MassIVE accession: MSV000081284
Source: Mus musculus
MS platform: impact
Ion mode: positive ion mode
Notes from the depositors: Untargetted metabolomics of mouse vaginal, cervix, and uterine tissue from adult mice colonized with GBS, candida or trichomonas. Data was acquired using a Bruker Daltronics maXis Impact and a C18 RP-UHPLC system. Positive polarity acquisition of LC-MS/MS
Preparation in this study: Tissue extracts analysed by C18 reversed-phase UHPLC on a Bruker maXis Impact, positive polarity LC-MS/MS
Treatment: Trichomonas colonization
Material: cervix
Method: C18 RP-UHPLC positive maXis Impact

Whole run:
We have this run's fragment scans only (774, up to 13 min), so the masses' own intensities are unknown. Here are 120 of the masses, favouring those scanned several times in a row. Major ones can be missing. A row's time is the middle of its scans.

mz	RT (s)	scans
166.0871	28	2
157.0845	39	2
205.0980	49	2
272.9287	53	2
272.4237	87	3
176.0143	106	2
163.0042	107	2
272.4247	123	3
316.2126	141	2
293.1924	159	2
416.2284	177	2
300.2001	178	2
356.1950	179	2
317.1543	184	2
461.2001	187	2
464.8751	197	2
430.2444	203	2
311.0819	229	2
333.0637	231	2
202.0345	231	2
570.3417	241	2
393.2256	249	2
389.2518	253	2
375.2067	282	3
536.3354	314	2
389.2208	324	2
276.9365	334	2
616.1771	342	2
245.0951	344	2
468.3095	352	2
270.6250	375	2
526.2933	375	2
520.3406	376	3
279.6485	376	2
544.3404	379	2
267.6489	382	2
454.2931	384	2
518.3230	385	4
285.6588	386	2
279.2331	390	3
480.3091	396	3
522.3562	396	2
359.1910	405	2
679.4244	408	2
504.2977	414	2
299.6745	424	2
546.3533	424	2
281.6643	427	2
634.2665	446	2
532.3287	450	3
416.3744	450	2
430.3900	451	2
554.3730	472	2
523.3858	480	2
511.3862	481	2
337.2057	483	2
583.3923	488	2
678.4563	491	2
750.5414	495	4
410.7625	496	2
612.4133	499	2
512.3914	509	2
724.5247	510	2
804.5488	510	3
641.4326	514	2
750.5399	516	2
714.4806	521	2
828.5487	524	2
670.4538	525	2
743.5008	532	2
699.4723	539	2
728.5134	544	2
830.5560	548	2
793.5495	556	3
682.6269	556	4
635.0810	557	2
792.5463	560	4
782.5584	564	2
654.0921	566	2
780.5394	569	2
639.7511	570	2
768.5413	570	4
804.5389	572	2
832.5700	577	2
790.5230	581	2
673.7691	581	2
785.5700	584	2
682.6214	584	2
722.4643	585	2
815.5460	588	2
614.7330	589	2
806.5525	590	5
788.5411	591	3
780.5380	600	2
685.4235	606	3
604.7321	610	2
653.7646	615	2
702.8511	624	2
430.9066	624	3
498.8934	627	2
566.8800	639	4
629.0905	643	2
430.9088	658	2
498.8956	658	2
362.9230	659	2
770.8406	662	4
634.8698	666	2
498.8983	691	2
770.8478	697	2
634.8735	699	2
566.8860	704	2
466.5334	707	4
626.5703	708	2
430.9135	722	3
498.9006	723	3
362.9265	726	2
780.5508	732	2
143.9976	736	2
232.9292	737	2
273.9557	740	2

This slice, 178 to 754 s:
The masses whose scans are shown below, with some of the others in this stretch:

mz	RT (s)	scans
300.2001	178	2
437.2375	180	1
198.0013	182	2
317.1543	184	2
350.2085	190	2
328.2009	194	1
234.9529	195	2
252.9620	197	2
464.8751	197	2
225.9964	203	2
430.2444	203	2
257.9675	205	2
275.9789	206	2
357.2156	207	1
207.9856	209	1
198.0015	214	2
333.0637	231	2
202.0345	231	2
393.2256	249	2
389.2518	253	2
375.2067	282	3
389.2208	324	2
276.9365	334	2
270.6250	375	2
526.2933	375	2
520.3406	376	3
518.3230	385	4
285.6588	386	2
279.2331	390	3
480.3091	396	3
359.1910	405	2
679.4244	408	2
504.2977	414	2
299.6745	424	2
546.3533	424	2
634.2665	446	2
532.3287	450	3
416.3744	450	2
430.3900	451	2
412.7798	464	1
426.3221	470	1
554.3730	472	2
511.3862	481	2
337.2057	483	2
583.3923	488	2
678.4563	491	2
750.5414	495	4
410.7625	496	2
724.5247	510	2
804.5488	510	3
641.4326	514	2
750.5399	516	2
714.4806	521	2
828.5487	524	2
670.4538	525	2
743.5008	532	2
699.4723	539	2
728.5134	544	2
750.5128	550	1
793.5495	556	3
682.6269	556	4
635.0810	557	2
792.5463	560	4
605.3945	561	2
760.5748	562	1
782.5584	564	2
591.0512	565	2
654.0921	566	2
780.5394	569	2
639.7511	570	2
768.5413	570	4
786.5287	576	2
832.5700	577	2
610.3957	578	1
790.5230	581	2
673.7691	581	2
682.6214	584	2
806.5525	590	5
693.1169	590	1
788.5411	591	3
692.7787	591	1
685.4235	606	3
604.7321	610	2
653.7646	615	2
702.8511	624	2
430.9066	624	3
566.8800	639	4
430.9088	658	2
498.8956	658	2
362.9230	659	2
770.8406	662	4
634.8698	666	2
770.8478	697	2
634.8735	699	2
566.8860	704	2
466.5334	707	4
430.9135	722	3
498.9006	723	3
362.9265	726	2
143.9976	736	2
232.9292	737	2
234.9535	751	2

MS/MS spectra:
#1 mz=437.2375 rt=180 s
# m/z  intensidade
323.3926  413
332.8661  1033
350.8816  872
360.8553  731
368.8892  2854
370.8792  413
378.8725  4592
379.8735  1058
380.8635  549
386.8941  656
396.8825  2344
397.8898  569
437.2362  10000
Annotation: Ion formula probably C18H38NaO10+. Another ion of the same compound would help confirm this. Some main peaks are unassigned, so the spectrum may be mixed.

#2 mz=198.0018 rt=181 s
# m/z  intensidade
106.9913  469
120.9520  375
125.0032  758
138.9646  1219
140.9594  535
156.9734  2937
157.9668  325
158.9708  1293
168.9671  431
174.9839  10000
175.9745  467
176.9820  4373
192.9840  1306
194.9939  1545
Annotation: Likely inorganic or metal-containing ion.

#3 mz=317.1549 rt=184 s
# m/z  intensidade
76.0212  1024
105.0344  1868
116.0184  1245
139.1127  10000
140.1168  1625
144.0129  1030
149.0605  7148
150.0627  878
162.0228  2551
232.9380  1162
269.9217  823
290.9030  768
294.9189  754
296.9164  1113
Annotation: Ion C14H25N2O4S+, likely [M+H]+ of C14H24N2O4S; structure open.
Peak assignments: m/z 76.0212 C2H6NS+; m/z 105.0344 C7H5O+; m/z 139.1127 C9H15O+; m/z 144.0129 C5H6NO2S+; m/z 149.0605 C9H9O2+; m/z 162.0228 C5H8NO3S+

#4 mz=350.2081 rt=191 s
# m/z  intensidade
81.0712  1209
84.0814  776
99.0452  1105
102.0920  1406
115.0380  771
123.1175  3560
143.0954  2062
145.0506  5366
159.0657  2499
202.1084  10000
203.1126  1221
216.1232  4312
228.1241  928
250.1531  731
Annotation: Ion C18H28N3O4+, likely [M+H]+ of C18H27N3O4; structure open. This scan alone may not settle the call.
Candidates for C18H27N3O4 [M+H]+, with the chance of each: Leu-Ala-Phe, CC(C)CC(N)C(=O)NC(C)C(=O)NC(Cc1ccccc1)C(=O)O (0.06); Phe-Ala-Ile, CCC(C)C(NC(=O)C(C)NC(=O)C(N)Cc1ccccc1)C(=O)O (0.06); Phe-Ile-Ala, CCC(C)C(NC(=O)C(N)Cc1ccccc1)C(=O)NC(C)C(=O)O (0.04); Ala-Phe-Leu, CC(C)CC(NC(=O)C(Cc1ccccc1)NC(=O)C(C)N)C(=O)O (0.04); Phe-Leu-Ala, CC(C)CC(NC(=O)C(N)Cc1ccccc1)C(=O)NC(C)C(=O)O (0.04); none of these (0.76)
Peak assignments: m/z 81.0712 C6H9+; m/z 84.0814 C5H10N+; m/z 99.0452 C5H7O2+; m/z 102.0920 C5H12NO+; m/z 123.1175 C9H15+; m/z 145.0506 C6H9O4+; m/z 159.0657 C7H11O4+; m/z 202.1084 C9H16NO4+; m/z 216.1232 C10H18NO4+; m/z 228.1241 C11H18NO4+

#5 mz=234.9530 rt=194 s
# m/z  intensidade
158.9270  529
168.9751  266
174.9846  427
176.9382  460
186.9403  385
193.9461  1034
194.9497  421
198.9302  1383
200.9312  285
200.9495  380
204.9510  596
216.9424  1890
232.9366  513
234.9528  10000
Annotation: Likely inorganic or metal-containing ion.

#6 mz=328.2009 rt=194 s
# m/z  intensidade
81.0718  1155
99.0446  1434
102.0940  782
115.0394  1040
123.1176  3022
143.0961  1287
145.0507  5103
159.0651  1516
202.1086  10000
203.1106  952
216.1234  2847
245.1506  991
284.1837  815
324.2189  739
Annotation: Unassigned.

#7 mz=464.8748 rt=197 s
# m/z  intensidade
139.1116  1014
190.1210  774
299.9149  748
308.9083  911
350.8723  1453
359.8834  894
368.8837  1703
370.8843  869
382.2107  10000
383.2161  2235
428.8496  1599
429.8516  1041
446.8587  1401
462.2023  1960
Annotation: Likely inorganic or metal-containing ion. This scan alone may not settle the call.

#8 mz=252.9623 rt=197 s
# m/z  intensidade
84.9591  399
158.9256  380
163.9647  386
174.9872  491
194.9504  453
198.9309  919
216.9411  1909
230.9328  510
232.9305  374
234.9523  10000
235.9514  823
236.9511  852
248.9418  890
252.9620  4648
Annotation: Likely inorganic or metal-containing ion.

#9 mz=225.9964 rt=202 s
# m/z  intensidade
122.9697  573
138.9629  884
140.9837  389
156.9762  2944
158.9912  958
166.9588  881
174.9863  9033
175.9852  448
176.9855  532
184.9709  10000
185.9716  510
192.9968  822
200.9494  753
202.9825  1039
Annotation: Likely inorganic or metal-containing ion.

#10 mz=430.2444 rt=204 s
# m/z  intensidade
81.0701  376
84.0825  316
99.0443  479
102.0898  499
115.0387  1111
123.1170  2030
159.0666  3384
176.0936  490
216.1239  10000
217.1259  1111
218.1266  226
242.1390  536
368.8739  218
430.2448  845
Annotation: Likely COC(=O)CCC(=O)OCCN1C(C)(C)CC(OC(=O)CCC(=O)OC)CC1(C)C (C21H35NO8, [M+H]+). Likely class: Carboxylic acids and derivatives.
Candidates for C21H35NO8 [M+H]+, with the chance of each: COC(=O)CCC(=O)OCCN1C(C)(C)CC(OC(=O)CCC(=O)OC)CC1(C)C (0.78); none of these (0.22)
Peak assignments: m/z 99.0443 C5H7O2+; m/z 115.0387 C5H7O3+ (*C(=O)CCC(=O)OC); m/z 123.1170 C9H15+; m/z 159.0666 C7H11O4+ (*CCOC(=O)CCC(=O)OC); m/z 176.0936 C7H14NO4+; m/z 216.1239 C10H18NO4+; m/z 242.1390 C12H20NO4+; m/z 430.2448 C21H36NO8+ precursor

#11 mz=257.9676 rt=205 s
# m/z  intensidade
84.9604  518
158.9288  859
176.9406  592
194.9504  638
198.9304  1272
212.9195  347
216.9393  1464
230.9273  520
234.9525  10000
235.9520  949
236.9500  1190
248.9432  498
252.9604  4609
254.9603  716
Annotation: Likely inorganic or metal-containing ion.

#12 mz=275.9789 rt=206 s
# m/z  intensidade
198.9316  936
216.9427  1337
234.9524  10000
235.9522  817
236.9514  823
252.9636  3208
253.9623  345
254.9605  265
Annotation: Likely inorganic or metal-containing ion.

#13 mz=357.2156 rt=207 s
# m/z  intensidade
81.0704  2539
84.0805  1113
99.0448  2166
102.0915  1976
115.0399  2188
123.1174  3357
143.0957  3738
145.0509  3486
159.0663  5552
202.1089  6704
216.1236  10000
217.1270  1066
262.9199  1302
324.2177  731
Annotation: Likely magnesium adduct ion: MgC17H34N2O2Cl+.

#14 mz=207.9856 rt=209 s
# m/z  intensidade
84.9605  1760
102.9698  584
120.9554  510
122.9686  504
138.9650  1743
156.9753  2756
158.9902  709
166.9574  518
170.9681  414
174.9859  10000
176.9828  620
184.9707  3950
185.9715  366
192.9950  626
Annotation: Likely inorganic or metal-containing ion.

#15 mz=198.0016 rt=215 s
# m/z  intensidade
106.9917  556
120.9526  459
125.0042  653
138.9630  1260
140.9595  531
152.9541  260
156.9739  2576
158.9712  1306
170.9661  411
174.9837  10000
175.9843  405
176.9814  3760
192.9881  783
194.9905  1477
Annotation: Likely inorganic or metal-containing ion.

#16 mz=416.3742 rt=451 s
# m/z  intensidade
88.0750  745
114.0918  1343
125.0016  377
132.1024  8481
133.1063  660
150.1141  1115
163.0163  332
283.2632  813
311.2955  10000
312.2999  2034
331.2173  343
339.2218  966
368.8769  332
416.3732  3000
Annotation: Tentatively CCCCCCCCCCCCCCCCCC(=O)OCCN(CCO)CCO or a related isomer (C24H49NO4, [M+H]+). Likely class: Fatty Acyls.
Peak assignments: m/z 88.0750 C4H10NO+; m/z 114.0918 C6H12NO+; m/z 132.1024 C6H14NO2+; m/z 150.1141 C6H16NO3+; m/z 283.2632 C18H35O2+; m/z 311.2955 C20H39O2+; m/z 416.3732 C24H50NO4+ precursor

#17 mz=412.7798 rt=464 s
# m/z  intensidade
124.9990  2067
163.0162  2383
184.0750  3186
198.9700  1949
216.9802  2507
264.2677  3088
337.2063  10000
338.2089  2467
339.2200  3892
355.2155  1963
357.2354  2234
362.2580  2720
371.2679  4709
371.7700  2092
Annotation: No annotation.

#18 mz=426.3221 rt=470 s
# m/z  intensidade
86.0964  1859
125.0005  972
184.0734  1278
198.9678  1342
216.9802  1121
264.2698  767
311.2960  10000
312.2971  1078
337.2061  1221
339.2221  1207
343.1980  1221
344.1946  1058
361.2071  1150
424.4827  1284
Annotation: Candidate ion formulas, none certain: C24H44NO5+ 0.13.

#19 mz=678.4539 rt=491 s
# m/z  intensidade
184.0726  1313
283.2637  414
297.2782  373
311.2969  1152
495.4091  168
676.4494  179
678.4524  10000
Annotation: Candidate ion formulas, none certain: C38H64NO9+ 0.10.

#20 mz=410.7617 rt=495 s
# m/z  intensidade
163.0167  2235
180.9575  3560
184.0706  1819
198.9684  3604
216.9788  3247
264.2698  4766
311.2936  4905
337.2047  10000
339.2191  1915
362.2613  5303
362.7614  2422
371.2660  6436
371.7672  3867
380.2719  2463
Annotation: Precursor loses CH4S to 362.7614.

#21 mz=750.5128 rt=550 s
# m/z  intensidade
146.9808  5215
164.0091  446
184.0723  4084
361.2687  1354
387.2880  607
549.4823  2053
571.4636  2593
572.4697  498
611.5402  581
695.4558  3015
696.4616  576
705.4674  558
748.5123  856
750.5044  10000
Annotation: Ion formula probably C42H73NO8P+. This scan alone may not settle the call.

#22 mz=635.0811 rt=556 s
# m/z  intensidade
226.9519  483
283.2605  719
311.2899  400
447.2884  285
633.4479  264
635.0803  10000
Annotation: Likely inorganic or metal-containing ion. This scan alone may not settle the call.

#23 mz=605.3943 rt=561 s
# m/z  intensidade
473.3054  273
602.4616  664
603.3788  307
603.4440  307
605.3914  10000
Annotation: Ion formula probably C30H58N2O8P+. This scan alone may not settle the call.

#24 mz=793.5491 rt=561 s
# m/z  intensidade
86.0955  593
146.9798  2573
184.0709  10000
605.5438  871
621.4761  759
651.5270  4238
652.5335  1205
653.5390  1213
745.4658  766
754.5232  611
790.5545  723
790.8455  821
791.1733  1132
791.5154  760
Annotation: Ion formula probably C43H80NNaO8P+. The selected precursor is its M+1 isotope peak.

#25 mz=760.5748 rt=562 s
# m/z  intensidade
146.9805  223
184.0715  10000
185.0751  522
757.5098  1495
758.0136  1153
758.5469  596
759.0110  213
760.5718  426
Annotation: Ion formula probably C42H81NO8P+. The selected precursor is its M+2 isotope peak.

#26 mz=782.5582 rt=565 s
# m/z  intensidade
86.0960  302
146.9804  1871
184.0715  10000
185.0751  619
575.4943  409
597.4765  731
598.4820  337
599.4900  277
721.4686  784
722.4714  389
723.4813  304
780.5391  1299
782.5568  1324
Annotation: Ion formula probably C42H80NNaO8P+. The selected precursor is its M+2 isotope peak.

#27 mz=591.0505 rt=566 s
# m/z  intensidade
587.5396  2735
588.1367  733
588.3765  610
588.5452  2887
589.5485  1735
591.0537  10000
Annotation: Likely inorganic or metal-containing ion. This scan alone may not settle the call.

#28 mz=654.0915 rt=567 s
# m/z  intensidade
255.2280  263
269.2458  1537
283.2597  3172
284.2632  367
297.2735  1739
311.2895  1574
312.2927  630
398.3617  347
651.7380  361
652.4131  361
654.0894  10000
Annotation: Likely inorganic or metal-containing ion. This scan alone may not settle the call.

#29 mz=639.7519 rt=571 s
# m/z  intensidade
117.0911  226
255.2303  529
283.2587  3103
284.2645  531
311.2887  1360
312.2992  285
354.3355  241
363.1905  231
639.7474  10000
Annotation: Likely inorganic or metal-containing ion. This scan alone may not settle the call.

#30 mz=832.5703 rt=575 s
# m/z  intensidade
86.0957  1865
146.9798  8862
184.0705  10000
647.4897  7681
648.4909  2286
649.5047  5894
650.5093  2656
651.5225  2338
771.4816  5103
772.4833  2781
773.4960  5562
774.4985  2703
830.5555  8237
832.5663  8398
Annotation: Precursor loses C3H9N to 773.4960.

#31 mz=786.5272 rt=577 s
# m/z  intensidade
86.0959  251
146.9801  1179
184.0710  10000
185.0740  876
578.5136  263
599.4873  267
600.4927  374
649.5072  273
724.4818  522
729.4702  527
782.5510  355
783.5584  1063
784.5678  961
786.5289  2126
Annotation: Ion formula probably C42H77NO10P+. This scan alone may not settle the call.

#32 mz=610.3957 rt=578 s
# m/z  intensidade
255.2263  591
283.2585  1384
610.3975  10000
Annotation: Ion formula probably C35H58NNaO4P+. This scan alone may not settle the call.

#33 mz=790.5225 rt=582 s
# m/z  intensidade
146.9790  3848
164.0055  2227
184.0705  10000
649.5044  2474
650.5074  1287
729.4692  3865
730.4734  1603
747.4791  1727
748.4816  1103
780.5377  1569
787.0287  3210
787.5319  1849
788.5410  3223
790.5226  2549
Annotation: Precursor loses C3H6 to 748.4816, C2H8NO4P to 649.5044.

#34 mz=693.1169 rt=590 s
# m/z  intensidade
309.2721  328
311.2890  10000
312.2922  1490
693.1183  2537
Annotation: Likely inorganic or metal-containing ion. This scan alone may not settle the call.

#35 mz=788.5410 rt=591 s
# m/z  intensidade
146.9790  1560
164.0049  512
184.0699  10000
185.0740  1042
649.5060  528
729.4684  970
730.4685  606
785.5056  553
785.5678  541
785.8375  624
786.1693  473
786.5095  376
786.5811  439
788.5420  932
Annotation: Ion formula C42H79NO10P+; adduct and structure open.

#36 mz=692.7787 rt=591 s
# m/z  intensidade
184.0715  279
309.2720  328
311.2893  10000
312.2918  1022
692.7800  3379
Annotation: Likely inorganic or metal-containing ion. This scan alone may not settle the call.

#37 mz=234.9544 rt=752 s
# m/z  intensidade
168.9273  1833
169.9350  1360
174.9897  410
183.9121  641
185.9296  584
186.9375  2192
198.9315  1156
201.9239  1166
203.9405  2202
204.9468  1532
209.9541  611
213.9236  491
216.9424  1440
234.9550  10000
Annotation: Likely inorganic or metal-containing ion.

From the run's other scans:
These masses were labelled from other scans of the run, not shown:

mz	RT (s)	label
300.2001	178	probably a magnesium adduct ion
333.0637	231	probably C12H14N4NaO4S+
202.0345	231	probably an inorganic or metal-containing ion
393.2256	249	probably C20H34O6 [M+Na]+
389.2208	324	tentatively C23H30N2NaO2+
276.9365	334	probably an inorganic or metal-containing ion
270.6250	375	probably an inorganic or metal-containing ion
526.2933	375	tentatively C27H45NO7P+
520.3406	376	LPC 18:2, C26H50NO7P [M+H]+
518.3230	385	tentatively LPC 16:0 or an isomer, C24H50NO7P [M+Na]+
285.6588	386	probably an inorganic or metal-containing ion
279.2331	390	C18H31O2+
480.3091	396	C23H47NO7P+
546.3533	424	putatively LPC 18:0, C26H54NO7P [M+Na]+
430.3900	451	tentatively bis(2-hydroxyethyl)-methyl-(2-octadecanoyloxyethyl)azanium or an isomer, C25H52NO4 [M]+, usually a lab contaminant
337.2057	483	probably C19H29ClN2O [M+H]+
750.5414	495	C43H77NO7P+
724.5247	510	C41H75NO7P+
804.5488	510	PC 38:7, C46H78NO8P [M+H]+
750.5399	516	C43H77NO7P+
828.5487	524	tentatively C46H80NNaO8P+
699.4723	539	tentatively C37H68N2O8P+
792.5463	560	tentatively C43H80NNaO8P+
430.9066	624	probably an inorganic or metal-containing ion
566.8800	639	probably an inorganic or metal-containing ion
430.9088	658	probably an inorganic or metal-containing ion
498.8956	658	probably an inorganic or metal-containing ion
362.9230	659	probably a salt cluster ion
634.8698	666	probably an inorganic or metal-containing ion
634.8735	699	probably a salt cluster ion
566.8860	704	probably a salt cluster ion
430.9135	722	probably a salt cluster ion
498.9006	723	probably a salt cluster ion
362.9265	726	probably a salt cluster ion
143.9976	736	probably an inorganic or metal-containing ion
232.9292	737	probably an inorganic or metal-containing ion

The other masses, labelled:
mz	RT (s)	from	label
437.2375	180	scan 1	tentatively C18H38NaO10+ (the spectrum may be mixed)
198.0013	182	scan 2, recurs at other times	probably an inorganic or metal-containing ion (perhaps background, or a peak's tail)
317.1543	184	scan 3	probably C14H24N2O4S [M+H]+
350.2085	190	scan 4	probably C18H27N3O4 [M+H]+
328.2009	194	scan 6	unlabelled
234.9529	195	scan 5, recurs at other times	probably an inorganic or metal-containing ion (perhaps background, or a peak's tail)
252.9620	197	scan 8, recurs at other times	probably an inorganic or metal-containing ion (perhaps background, or a peak's tail)
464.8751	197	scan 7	probably an inorganic or metal-containing ion
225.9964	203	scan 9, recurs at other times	probably an inorganic or metal-containing ion (perhaps background, or a peak's tail)
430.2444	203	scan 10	likely COC(=O)CCC(=O)OCCN1C(C)(C)CC(OC(=O)CCC(=O)OC)CC1(C)C, C21H35NO8 [M+H]+, usually a lab contaminant
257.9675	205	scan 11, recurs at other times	probably an inorganic or metal-containing ion (perhaps background, or a peak's tail)
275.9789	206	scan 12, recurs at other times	probably an inorganic or metal-containing ion (perhaps background, or a peak's tail)
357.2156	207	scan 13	probably a magnesium adduct ion
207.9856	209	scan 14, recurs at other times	probably an inorganic or metal-containing ion (perhaps background, or a peak's tail)
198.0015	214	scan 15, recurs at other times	probably an inorganic or metal-containing ion (perhaps background, or a peak's tail)
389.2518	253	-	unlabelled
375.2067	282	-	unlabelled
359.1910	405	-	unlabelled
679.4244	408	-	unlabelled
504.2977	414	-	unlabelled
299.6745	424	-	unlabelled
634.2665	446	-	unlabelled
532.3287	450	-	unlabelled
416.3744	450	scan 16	tentatively CCCCCCCCCCCCCCCCCC(=O)OCCN(CCO)CCO or an isomer, C24H49NO4 [M+H]+, usually a lab contaminant
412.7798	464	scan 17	unlabelled
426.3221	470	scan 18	unlabelled
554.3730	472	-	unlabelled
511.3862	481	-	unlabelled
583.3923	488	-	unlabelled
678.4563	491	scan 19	unlabelled
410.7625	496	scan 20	unlabelled
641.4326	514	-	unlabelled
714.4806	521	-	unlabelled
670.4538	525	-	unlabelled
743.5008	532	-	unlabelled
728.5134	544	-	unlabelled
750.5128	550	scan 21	tentatively C42H73NO8P+
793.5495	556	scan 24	perhaps an isotope peak of C43H80NNaO8P+
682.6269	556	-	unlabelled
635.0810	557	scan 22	probably an inorganic or metal-containing ion
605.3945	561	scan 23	tentatively C30H58N2O8P+
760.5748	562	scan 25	perhaps an isotope peak of C42H81NO8P+
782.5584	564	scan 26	perhaps an isotope peak of C42H80NNaO8P+
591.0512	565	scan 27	probably an inorganic or metal-containing ion
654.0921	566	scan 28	probably an inorganic or metal-containing ion
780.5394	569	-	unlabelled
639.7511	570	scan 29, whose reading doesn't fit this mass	unlabelled
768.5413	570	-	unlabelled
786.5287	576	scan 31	tentatively C42H77NO10P+
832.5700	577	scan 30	unlabelled
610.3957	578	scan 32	tentatively C35H58NNaO4P+
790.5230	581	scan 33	unlabelled
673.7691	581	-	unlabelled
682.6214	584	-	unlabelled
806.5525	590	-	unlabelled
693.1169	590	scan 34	probably an inorganic or metal-containing ion
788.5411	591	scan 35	probably C42H79NO10P+
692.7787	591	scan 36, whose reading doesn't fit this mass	unlabelled
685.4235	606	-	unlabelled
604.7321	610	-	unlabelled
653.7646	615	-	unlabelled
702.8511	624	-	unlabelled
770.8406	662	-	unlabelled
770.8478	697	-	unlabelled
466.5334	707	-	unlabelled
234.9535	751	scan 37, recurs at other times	probably an inorganic or metal-containing ion (perhaps background, or a peak's tail)